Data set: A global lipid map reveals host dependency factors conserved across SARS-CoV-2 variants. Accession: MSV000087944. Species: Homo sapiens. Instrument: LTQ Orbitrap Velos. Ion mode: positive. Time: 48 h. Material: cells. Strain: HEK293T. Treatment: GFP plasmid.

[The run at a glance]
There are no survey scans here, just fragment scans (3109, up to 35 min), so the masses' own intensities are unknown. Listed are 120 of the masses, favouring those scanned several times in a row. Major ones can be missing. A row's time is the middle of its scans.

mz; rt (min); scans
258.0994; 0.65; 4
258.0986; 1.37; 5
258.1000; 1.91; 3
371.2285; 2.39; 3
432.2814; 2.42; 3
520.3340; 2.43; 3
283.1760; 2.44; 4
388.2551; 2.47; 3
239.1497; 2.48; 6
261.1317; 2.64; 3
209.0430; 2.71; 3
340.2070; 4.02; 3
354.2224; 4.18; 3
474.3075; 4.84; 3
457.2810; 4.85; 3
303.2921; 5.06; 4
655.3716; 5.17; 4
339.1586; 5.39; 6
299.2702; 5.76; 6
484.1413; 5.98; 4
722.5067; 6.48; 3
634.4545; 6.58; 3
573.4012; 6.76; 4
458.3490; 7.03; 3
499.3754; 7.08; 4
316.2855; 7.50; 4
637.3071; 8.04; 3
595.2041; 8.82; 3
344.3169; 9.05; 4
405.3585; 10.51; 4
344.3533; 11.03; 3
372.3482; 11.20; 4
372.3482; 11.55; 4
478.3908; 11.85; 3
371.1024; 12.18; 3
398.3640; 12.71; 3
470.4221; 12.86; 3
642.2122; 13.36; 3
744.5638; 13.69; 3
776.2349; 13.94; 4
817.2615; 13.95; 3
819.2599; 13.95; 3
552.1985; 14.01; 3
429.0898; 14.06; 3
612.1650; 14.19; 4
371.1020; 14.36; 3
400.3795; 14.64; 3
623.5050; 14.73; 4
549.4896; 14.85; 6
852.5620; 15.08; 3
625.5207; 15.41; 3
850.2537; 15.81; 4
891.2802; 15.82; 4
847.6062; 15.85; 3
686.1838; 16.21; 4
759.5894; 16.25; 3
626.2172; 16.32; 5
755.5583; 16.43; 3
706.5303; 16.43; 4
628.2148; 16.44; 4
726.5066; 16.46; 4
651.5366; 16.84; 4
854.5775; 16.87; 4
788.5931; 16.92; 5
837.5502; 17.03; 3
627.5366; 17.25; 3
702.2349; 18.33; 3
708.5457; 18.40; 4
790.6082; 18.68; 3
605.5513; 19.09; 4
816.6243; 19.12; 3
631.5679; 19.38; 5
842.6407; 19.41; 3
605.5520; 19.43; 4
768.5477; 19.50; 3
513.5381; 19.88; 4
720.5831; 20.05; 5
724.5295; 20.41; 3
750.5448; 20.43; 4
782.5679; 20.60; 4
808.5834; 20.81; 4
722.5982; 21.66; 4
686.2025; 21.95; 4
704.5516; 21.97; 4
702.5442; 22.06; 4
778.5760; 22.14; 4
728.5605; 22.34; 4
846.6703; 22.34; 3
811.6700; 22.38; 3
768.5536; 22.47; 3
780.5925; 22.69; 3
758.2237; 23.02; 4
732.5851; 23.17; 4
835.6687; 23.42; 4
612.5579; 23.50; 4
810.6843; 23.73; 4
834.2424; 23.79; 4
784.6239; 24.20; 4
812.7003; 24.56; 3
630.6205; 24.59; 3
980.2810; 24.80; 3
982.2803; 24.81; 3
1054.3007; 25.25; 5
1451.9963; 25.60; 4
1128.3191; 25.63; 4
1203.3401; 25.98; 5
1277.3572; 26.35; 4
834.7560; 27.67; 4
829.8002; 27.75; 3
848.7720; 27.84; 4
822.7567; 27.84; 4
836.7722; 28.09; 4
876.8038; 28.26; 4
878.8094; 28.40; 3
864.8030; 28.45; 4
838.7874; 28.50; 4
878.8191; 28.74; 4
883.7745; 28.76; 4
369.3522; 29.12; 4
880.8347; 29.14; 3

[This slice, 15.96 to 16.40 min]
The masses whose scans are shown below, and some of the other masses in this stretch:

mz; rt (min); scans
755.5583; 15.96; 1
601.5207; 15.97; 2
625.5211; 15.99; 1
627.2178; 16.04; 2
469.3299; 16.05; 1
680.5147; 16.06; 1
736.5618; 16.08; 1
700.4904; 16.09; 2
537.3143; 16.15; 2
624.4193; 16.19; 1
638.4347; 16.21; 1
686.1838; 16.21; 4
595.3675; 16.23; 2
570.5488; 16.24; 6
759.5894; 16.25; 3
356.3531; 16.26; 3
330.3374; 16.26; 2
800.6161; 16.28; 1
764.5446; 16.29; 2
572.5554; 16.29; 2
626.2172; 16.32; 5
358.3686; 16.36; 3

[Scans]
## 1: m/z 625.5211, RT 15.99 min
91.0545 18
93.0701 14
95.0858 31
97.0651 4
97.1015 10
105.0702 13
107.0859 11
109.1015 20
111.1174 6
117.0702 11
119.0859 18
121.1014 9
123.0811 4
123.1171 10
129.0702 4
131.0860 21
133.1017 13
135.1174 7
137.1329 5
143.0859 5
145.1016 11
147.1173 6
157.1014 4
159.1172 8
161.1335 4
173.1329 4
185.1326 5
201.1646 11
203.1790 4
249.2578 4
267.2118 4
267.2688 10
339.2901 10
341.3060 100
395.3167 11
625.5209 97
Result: Ion formula probably C41H69O4+.
Peaks: 625.5209 = C41H69O4+ (precursor); 395.3167 = C24H43O4+; 341.3060 = C21H41O3+; 339.2901 = C21H39O3+; 267.2688 = C18H35O+; 201.1646 = C15H21+; 185.1326 = C14H17+; 173.1329 = C13H17+; 161.1335 = C12H17+; 159.1172 = C12H15+; 147.1173 = C11H15+; 145.1016 = C11H13+; 143.0859 = C11H11+; 137.1329 = C10H17+; 135.1174 = C10H15+; 133.1017 = C10H13+; 131.0860 = C10H11+; 129.0702 = C10H9+; 123.1171 = C9H15+; 121.1014 = C9H13+; 119.0859 = C9H11+; 117.0702 = C9H9+; 111.1174 = C8H15+; 109.1015 = C8H13+; 107.0859 = C8H11+; 105.0702 = C8H9+; 97.1015 = C7H13+; 97.0651 = C6H9O+; 95.0858 = C7H11+; 93.0701 = C7H9+; 91.0545 = C7H7+

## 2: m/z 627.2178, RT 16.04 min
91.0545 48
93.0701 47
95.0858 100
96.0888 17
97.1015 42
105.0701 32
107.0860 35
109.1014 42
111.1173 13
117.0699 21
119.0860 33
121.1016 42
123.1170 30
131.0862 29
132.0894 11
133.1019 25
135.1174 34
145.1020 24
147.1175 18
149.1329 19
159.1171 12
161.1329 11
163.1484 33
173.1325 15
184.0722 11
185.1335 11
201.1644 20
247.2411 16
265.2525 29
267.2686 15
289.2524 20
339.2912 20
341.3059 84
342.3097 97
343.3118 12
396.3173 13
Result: Fragments with one fitting formula: 173.1325 C13H17+, 163.1484 C12H19+, 161.1329 C12H17+, 159.1171 C12H15+, 149.1329 C11H17+, 147.1175 C11H15+, 145.1020 C11H13+, 135.1174 C10H15+, 133.1019 C10H13+, 131.0862 C10H11+, 123.1170 C9H15+, 121.1016 C9H13+, 119.0860 C9H11+, 117.0699 C9H9+, 111.1173 C8H15+, 109.1014 C8H13+, 107.0860 C8H11+, 105.0701 C8H9+, 97.1015 C7H13+, 95.0858 C7H11+, 93.0701 C7H9+, 91.0545 C7H7+. Often a marker: 91.0545 (benzyl or tropylium); isomers are possible. Formula: undetermined. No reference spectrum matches.

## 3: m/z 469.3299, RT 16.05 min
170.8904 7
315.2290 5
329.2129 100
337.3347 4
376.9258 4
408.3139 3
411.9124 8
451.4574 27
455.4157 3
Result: Ion formula probably C28H46NaO4+.
Peaks: 329.2129 = C21H29O3+

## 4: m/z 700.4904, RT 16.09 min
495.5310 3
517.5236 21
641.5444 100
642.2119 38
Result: Ion formula probably C36H72NNaO8P+. Much of the strong signal is not assigned to this ion.

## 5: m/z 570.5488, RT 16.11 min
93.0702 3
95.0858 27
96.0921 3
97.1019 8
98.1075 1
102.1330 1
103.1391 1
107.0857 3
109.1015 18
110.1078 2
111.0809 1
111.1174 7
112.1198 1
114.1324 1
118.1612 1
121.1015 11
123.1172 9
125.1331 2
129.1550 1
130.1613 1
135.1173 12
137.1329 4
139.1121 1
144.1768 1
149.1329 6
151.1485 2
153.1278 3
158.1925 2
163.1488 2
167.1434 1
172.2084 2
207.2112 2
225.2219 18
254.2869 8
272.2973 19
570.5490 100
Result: Fragments with one fitting formula: 163.1488 C12H19+, 153.1278 C10H17O+, 151.1485 C11H19+, 149.1329 C11H17+, 137.1329 C10H17+, 135.1173 C10H15+, 125.1331 C9H17+, 123.1172 C9H15+, 121.1015 C9H13+, 111.1174 C8H15+, 109.1015 C8H13+, 107.0857 C8H11+, 97.1019 C7H13+, 95.0858 C7H11+, 93.0702 C7H9+. Formula: undetermined. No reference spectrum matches.

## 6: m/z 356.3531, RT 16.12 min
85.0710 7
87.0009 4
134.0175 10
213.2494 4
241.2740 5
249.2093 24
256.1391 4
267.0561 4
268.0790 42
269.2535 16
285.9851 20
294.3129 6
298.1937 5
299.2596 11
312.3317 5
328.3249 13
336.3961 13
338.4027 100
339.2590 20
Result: The ion is C22H46NO2+. Much of the strong signal is not assigned to this ion.

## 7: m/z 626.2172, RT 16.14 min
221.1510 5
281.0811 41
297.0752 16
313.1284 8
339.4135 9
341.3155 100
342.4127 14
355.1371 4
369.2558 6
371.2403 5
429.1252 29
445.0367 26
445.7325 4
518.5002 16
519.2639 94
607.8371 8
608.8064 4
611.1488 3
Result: Likely siloxane background ion. A better scan would help confirm this.

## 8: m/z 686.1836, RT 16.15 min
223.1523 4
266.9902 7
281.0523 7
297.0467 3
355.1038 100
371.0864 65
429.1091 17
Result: Likely siloxane background ion. A better scan would help confirm this.

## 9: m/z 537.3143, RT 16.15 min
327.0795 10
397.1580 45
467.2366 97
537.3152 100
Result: Ion formula probably C33H46O4P+.
Peaks: 537.3152 = C33H46O4P+ (precursor); 467.2366 = C28H36O4P+ (C5H10 lost); 397.1580 = C23H26O4P+ (C10H20 lost); 327.0795 = C18H16O4P+
Possible structures for C33H45O4P [M+H]+ (probability): tris[4-(2-methylbutan-2-yl)phenyl] phosphate, CCC(C)(C)c1ccc(OP(=O)(Oc2ccc(C(C)(C)CC)cc2)Oc2ccc(C(C)(C)CC)cc2)cc1 (0.36); tris[2-(2-methylbutan-2-yl)phenyl] phosphate, CCC(C)(C)c1ccccc1OP(=O)(Oc1ccccc1C(C)(C)CC)Oc1ccccc1C(C)(C)CC (0.10); tris(2-pentylphenyl) phosphate, CCCCCc1ccccc1OP(=O)(Oc1ccccc1CCCCC)Oc1ccccc1CCCCC (0.04); tris(4-pentylphenyl) phosphate, CCCCCc1ccc(OP(=O)(Oc2ccc(CCCCC)cc2)Oc2ccc(CCCCC)cc2)cc1 (0.04); none of these (0.46)

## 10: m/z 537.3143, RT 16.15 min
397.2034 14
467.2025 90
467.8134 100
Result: Ion formula probably C33H46O4P+. A better scan would help confirm this. Much of the strong signal is not assigned to this ion.

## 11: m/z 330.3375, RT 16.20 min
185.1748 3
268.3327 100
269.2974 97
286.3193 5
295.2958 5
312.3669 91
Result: Ion formula probably C20H44NO2+. A better scan would help confirm this. Much of the strong signal is not assigned to this ion.

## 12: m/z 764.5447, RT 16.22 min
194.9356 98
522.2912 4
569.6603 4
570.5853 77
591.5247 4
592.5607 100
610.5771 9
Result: Ion formula probably C40H79NO10P+. A better scan would help confirm this.
Peaks: 610.5771 = C38H76NO4+ (C2H3O6P lost); 570.5853 = C36H76NO3+ (C4H3O7P lost)

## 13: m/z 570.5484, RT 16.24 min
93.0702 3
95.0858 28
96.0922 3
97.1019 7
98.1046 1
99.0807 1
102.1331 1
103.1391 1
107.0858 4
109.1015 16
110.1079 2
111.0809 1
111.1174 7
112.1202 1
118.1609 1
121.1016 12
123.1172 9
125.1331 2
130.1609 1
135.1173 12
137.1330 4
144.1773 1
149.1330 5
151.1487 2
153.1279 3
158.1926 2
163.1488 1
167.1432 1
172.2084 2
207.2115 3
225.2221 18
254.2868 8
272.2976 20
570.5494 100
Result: Fragments with one fitting formula: 163.1488 C12H19+, 153.1279 C10H17O+, 151.1487 C11H19+, 149.1330 C11H17+, 137.1330 C10H17+, 135.1173 C10H15+, 125.1331 C9H17+, 123.1172 C9H15+, 121.1016 C9H13+, 111.1174 C8H15+, 109.1015 C8H13+, 107.0858 C8H11+, 97.1019 C7H13+, 95.0858 C7H11+, 93.0702 C7H9+. Formula: undetermined. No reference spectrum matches.

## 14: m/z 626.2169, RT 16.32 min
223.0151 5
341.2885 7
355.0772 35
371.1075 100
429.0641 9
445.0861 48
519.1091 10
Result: Likely siloxane background ion. A better scan would help confirm this.

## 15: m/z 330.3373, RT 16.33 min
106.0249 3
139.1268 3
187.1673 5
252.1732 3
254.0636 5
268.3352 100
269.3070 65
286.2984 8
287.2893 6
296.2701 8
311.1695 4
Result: Ion formula probably C20H44NO2+.

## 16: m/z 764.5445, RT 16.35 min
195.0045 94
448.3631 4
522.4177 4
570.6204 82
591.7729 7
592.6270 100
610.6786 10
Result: Ion formula probably C40H79NO10P+. A better scan would help confirm this. Much of the strong signal is not assigned to this ion.

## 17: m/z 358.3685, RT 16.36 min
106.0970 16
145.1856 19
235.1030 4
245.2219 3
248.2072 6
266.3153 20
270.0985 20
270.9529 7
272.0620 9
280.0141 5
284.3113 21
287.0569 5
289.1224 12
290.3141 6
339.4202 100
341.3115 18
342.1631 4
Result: Ion formula probably C22H48NO2+.

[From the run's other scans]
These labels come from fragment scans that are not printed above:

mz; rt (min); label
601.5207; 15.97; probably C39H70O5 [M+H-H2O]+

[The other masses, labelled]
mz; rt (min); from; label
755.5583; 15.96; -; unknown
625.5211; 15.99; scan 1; tentatively C41H69O4+
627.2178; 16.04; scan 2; unknown
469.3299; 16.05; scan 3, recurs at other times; tentatively C28H46NaO4+ (perhaps background, or a peak's tail)
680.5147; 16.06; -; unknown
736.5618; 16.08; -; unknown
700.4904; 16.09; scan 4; tentatively C36H72NNaO8P+ (the spectrum may be mixed)
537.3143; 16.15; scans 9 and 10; tentatively C33H46O4P+
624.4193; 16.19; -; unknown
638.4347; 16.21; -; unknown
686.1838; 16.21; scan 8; probably a siloxane background ion
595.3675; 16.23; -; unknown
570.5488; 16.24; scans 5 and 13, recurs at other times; unknown (perhaps background, or a peak's tail)
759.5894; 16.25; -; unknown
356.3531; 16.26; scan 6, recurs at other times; probably C22H46NO2+ (the spectrum may be mixed) (perhaps background, or a peak's tail)
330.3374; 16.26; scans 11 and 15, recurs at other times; tentatively C20H44NO2+ (the spectrum may be mixed) (perhaps background, or a peak's tail)
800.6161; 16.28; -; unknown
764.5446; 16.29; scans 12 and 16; tentatively C40H79NO10P+
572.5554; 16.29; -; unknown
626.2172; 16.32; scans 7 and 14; probably a siloxane background ion
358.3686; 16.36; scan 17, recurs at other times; tentatively C22H48NO2+ (perhaps background, or a peak's tail)